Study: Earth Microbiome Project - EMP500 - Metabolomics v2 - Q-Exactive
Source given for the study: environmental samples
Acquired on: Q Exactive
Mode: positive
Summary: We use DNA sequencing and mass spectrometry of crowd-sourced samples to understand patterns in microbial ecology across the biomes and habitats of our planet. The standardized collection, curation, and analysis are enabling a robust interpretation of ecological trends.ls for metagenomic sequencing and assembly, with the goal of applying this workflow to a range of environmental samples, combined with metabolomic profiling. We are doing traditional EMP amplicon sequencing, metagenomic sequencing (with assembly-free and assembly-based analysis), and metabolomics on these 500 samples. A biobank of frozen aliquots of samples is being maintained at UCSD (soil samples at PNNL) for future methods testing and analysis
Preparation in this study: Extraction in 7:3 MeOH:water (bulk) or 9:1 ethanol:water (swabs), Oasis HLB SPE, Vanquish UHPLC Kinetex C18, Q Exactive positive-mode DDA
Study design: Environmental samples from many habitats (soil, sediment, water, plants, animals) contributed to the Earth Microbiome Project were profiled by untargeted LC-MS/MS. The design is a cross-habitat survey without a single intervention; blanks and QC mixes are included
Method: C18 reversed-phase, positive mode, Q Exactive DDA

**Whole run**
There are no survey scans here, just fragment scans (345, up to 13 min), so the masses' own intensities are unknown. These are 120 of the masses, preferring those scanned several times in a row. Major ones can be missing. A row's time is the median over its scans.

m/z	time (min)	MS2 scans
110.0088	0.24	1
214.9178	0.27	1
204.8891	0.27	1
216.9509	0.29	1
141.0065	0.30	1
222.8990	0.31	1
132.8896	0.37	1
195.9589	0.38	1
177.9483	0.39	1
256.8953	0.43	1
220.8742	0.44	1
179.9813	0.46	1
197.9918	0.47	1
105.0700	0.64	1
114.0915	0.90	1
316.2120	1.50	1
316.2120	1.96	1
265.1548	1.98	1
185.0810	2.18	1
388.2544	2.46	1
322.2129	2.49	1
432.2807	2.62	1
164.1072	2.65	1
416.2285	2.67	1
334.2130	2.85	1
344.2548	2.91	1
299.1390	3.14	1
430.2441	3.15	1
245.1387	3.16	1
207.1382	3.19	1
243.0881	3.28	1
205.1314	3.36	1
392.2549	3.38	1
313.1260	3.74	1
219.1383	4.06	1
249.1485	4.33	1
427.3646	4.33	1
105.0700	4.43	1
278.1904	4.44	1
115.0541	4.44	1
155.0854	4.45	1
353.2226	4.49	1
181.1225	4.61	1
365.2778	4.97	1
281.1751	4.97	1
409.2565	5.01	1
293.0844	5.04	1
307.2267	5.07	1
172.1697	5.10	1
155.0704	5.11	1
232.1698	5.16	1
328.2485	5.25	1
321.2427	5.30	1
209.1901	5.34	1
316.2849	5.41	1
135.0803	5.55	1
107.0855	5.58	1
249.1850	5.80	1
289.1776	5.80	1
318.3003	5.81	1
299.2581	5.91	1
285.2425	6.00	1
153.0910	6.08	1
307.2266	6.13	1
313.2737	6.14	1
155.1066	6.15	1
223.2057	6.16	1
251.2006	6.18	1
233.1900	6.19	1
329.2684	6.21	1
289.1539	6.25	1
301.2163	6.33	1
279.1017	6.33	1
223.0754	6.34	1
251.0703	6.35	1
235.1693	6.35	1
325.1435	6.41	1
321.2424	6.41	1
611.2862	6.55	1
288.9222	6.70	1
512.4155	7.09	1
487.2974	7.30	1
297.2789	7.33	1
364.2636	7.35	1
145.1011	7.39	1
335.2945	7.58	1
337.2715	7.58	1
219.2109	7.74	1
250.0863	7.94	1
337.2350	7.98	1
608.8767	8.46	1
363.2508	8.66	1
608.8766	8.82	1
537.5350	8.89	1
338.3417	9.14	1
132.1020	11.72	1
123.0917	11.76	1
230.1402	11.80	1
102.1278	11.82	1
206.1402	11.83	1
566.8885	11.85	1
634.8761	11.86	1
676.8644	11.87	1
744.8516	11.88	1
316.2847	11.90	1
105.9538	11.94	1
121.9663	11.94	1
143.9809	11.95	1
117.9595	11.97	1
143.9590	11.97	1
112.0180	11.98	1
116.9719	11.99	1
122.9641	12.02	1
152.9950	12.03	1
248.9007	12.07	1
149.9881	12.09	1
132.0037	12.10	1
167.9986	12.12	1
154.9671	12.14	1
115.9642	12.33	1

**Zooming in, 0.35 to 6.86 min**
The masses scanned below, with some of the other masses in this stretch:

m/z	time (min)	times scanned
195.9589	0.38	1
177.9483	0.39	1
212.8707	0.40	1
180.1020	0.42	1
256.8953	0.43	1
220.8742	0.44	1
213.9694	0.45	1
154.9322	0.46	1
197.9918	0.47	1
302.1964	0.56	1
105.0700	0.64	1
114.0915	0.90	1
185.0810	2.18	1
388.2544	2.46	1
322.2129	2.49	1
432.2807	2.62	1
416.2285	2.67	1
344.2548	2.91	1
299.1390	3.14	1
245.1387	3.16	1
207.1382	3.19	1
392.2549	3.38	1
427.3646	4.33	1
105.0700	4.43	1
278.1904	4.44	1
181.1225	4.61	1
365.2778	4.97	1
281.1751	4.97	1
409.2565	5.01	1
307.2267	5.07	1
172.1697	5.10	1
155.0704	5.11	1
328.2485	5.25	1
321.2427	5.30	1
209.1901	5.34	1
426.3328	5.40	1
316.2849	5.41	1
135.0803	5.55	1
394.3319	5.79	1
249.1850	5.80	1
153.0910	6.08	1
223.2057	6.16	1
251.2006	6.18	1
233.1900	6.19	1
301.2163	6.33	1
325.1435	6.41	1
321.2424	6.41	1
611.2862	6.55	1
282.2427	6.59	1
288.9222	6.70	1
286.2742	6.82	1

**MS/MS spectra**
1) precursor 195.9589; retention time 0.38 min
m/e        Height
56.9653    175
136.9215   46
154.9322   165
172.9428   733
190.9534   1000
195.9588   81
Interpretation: Reads as inorganic or metal-containing ion.

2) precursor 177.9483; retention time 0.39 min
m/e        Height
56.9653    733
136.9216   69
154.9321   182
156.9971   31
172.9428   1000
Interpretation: Reads as inorganic or metal-containing ion.

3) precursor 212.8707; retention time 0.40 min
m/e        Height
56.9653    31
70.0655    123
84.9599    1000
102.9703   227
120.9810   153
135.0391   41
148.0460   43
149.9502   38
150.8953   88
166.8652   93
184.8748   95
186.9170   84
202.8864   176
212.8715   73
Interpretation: Reads as inorganic or metal-containing ion.

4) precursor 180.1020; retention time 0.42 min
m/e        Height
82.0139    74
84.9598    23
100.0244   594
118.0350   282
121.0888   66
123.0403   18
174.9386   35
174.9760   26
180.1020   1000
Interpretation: Ion formula C10H14NO2+; adduct and structure open. A better scan would help confirm this.

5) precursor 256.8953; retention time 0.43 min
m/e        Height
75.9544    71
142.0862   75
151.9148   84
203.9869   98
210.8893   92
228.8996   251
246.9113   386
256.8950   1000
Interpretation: Precursor loses CO to 228.8996, CH2O2 to 210.8893.

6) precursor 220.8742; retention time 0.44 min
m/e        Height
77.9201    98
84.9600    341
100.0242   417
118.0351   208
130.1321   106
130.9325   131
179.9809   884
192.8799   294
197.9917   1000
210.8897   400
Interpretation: Reads as inorganic or metal-containing ion.

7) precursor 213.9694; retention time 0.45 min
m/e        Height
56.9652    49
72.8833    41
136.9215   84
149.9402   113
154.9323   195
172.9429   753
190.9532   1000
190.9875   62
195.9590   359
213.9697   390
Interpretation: Reads as inorganic or metal-containing ion.

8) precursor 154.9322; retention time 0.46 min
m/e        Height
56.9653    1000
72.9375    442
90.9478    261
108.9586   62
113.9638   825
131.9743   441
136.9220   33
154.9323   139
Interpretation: Reads as inorganic or metal-containing ion.

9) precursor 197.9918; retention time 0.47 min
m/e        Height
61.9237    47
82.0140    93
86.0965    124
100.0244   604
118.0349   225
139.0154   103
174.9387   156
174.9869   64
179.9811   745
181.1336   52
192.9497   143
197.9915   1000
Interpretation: Precursor loses H2O to 179.9811, SO3 to 118.0349.

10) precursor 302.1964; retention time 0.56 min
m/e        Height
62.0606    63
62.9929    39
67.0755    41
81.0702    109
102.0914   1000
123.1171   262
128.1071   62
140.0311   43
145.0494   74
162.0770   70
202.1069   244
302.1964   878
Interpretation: Tentatively CC1(C)CC(OC(=O)CCC(=O)O)CC(C)(C)N1CCO or a related isomer (C15H27NO5, [M+H]+).
Peak formulas, by exact mass:
- 302.1964: C15H28NO5+ (precursor)
- 202.1069: C9H16NO4+
- 162.0770: C6H12NO4+
- 145.0494: C6H9O4+
- 128.1071: C7H14NO+
- 123.1171: C9H15+
- 102.0914: C5H12NO+
- 81.0702: C6H9+
- 62.0606: C2H8NO+

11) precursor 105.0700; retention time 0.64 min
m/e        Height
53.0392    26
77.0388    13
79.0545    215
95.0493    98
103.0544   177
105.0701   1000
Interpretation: Ion formula C8H9+; adduct and structure open.

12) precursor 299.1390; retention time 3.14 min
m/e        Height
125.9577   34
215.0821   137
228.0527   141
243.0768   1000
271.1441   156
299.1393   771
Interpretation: Likely formula C17H18N2O3 ([M+H]+, ion C17H19N2O3+).
Peak formulas, by exact mass:
- 299.1393: C17H19N2O3+ (precursor)
- 271.1441: C16H19N2O2+ (CO lost)
- 243.0768: C13H11N2O3+ (C4H8 lost)
- 228.0527: C12H8N2O3+•
- 215.0821: C12H11N2O2+ (C5H8O lost)

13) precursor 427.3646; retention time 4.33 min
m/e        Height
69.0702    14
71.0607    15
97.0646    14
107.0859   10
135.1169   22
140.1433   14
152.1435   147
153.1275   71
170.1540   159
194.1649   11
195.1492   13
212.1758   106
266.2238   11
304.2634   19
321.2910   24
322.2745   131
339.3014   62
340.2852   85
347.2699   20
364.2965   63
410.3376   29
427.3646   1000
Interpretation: Best ion formula, uncertain: C23H47N4O3+.
Peak formulas, by exact mass:
- 427.3646: C23H47N4O3+ (precursor)
- 410.3376: C23H44N3O3+ (NH3 lost)
- 364.2965: C21H38N3O2+
- 340.2852: C20H38NO3+ (C3H9N3 lost)
- 339.3014: C20H39N2O2+ (C3H8N2O lost)
- 322.2745: C20H36NO2+
- 321.2910: C20H37N2O+
- 304.2634: C20H34NO+
- 266.2238: C15H28N3O+
- 212.1758: C11H22N3O+
- 195.1492: C11H19N2O+
- 194.1649: C11H20N3+
- 170.1540: C10H20NO+
- 153.1275: C10H17O+
- 152.1435: C10H18N+
- 140.1433: C9H18N+
- 135.1169: C10H15+
- 107.0859: C8H11+
- 97.0646: C6H9O+
- 71.0607: C3H7N2+
- 69.0702: C5H9+

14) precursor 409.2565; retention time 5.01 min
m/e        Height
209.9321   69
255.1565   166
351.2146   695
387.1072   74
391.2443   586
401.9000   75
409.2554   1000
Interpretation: Ion formula C21H38NaO6+; adduct and structure open.
Peak formulas, by exact mass:
- 409.2554: C21H38NaO6+ (precursor)
- 351.2146: C18H32NaO5+ (C3H6O lost)
- 255.1565: C12H24NaO4+

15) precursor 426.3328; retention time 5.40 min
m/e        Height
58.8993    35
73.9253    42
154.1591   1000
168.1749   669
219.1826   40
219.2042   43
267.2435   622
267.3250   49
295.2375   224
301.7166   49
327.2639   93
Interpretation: Ion formula C23H44N3O4+; adduct and structure open.
Peak formulas, by exact mass:
- 327.2639: C18H35N2O3+ (C5H9NO lost)
- 295.2375: C17H31N2O2+
- 267.2435: C16H31N2O+
- 168.1749: C11H22N+
- 154.1591: C10H20N+

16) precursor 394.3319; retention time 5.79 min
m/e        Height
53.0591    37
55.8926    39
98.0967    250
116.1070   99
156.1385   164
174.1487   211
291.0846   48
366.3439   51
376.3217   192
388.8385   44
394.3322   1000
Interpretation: Likely formula C24H43NO3 ([M+H]+, ion C24H44NO3+).
Peak formulas, by exact mass:
- 394.3322: C24H44NO3+ (precursor)
- 376.3217: C24H42NO2+ (H2O lost)
- 174.1487: C9H20NO2+
- 156.1385: C9H18NO+
- 116.1070: C6H14NO+
- 98.0967: C6H12N+

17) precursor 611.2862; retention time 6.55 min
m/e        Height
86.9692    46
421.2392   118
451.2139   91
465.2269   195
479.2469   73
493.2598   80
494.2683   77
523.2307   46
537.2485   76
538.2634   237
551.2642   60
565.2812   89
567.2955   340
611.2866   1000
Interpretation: Likely formula C35H38N4O6 ([M+H]+, ion C35H39N4O6+). Likely class: Tetrapyrroles and derivatives.
Peak formulas, by exact mass:
- 611.2866: C35H39N4O6+ (precursor)
- 567.2955: C34H39N4O4+ (CO2 lost)
- 565.2812: C34H37N4O4+ (CH2O2 lost)
- 551.2642: C33H35N4O4+ (C2H4O2 lost)
- 537.2485: C32H33N4O4+ (C3H6O2 lost)
- 479.2469: C32H33NO3+•
- 465.2269: C28H33O6+
- 451.2139: C28H27N4O2+
Chance of each structure for C35H38N4O6 [M+H]+:
- 0.06 CCC1=C(C)C2=NC1=CC1=NC(=C(CC(=O)OC)C3=NC(=CC4=NC(=C2)C(CC)=C4C)C(C)C3CCC(=O)O)C(C(=O)O)=C1C (in silico)
- 0.06 CCC1c2cc3[nH]c4c(c3C)C(=O)C(C(=O)O)c4c3nc(cc4[nH]c(cc(n2)C1C)c(C(C)=O)c4C)C(C)C3CCC(=O)OC
- 0.88 something else

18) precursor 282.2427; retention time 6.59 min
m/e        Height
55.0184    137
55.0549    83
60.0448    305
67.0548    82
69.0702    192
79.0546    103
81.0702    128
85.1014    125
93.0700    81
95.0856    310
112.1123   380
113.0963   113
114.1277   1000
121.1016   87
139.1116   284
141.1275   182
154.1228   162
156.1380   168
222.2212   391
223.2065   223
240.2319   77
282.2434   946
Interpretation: Ion formula C17H32NO2+; adduct and structure open.
Peak formulas, by exact mass:
- 282.2434: C17H32NO2+ (precursor)
- 240.2319: C15H30NO+ (C2H2O lost)
- 223.2065: C15H27O+ (C2H5NO lost)
- 222.2212: C15H28N+ (C2H4O2 lost)
- 156.1380: C9H18NO+
- 154.1228: C9H16NO+
- 141.1275: C9H17O+
- 139.1116: C9H15O+
- 121.1016: C9H13+
- 114.1277: C7H16N+
- 113.0963: C7H13O+
- 112.1123: C7H14N+
- 95.0856: C7H11+
- 93.0700: C7H9+
- 85.1014: C6H13+
- 81.0702: C6H9+
- 79.0546: C6H7+
- 69.0702: C5H9+
- 67.0548: C5H7+
- 60.0448: C2H6NO+
- 55.0549: C4H7+
- 55.0184: C3H3O+

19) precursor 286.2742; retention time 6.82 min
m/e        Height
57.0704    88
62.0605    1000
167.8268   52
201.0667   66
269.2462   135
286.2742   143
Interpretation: N-acylethanolamine; NAE 15:0; C17H35NO2; [M+H]+.
Peak formulas, by exact mass:
- 286.2742: C17H36NO2+ (precursor)
- 62.0605: C2H8NO+
- 57.0704: C4H9+

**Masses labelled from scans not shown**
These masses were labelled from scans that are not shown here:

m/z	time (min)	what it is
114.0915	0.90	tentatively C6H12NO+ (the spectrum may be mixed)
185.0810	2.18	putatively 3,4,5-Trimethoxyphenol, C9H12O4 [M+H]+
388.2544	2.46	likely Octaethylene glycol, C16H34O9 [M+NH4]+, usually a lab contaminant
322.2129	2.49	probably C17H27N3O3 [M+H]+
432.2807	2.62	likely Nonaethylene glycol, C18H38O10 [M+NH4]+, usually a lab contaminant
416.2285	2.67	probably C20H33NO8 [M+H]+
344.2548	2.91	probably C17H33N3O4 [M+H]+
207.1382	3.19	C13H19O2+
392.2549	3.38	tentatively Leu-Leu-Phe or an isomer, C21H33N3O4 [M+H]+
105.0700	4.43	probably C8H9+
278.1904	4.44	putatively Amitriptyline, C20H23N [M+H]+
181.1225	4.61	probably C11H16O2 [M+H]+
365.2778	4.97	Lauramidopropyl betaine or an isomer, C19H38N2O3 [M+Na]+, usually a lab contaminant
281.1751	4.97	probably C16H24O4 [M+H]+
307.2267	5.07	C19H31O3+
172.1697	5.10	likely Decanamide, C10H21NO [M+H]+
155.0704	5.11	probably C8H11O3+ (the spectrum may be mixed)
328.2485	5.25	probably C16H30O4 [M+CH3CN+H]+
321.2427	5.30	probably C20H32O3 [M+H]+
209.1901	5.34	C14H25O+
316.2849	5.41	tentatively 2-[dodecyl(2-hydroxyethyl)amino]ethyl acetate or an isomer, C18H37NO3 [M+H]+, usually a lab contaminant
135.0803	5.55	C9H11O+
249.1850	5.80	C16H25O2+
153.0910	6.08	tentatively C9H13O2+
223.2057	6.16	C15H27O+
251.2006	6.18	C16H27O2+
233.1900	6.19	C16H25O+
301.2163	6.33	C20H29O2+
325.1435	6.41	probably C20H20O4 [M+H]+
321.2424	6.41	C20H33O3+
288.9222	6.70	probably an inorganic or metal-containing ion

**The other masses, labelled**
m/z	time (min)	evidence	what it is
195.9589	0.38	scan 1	probably an inorganic or metal-containing ion
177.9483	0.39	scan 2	probably an inorganic or metal-containing ion
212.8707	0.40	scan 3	probably an inorganic or metal-containing ion
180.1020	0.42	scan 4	probably C10H14NO2+
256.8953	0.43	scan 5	unassigned
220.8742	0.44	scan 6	probably an inorganic or metal-containing ion
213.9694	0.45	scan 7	probably an inorganic or metal-containing ion
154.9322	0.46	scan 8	probably an inorganic or metal-containing ion
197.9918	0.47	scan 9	unassigned
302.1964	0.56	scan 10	tentatively CC1(C)CC(OC(=O)CCC(=O)O)CC(C)(C)N1CCO or an isomer, C15H27NO5 [M+H]+, usually a lab contaminant
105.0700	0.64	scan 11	probably C8H9+
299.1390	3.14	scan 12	probably C17H18N2O3 [M+H]+
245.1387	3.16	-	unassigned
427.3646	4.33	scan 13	tentatively C23H47N4O3+
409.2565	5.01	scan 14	C21H38NaO6+
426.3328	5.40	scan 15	C23H44N3O4+
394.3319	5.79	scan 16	probably C24H43NO3 [M+H]+
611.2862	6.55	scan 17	probably C35H38N4O6 [M+H]+
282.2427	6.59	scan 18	C17H32NO2+
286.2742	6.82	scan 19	NAE 15:0, C17H35NO2 [M+H]+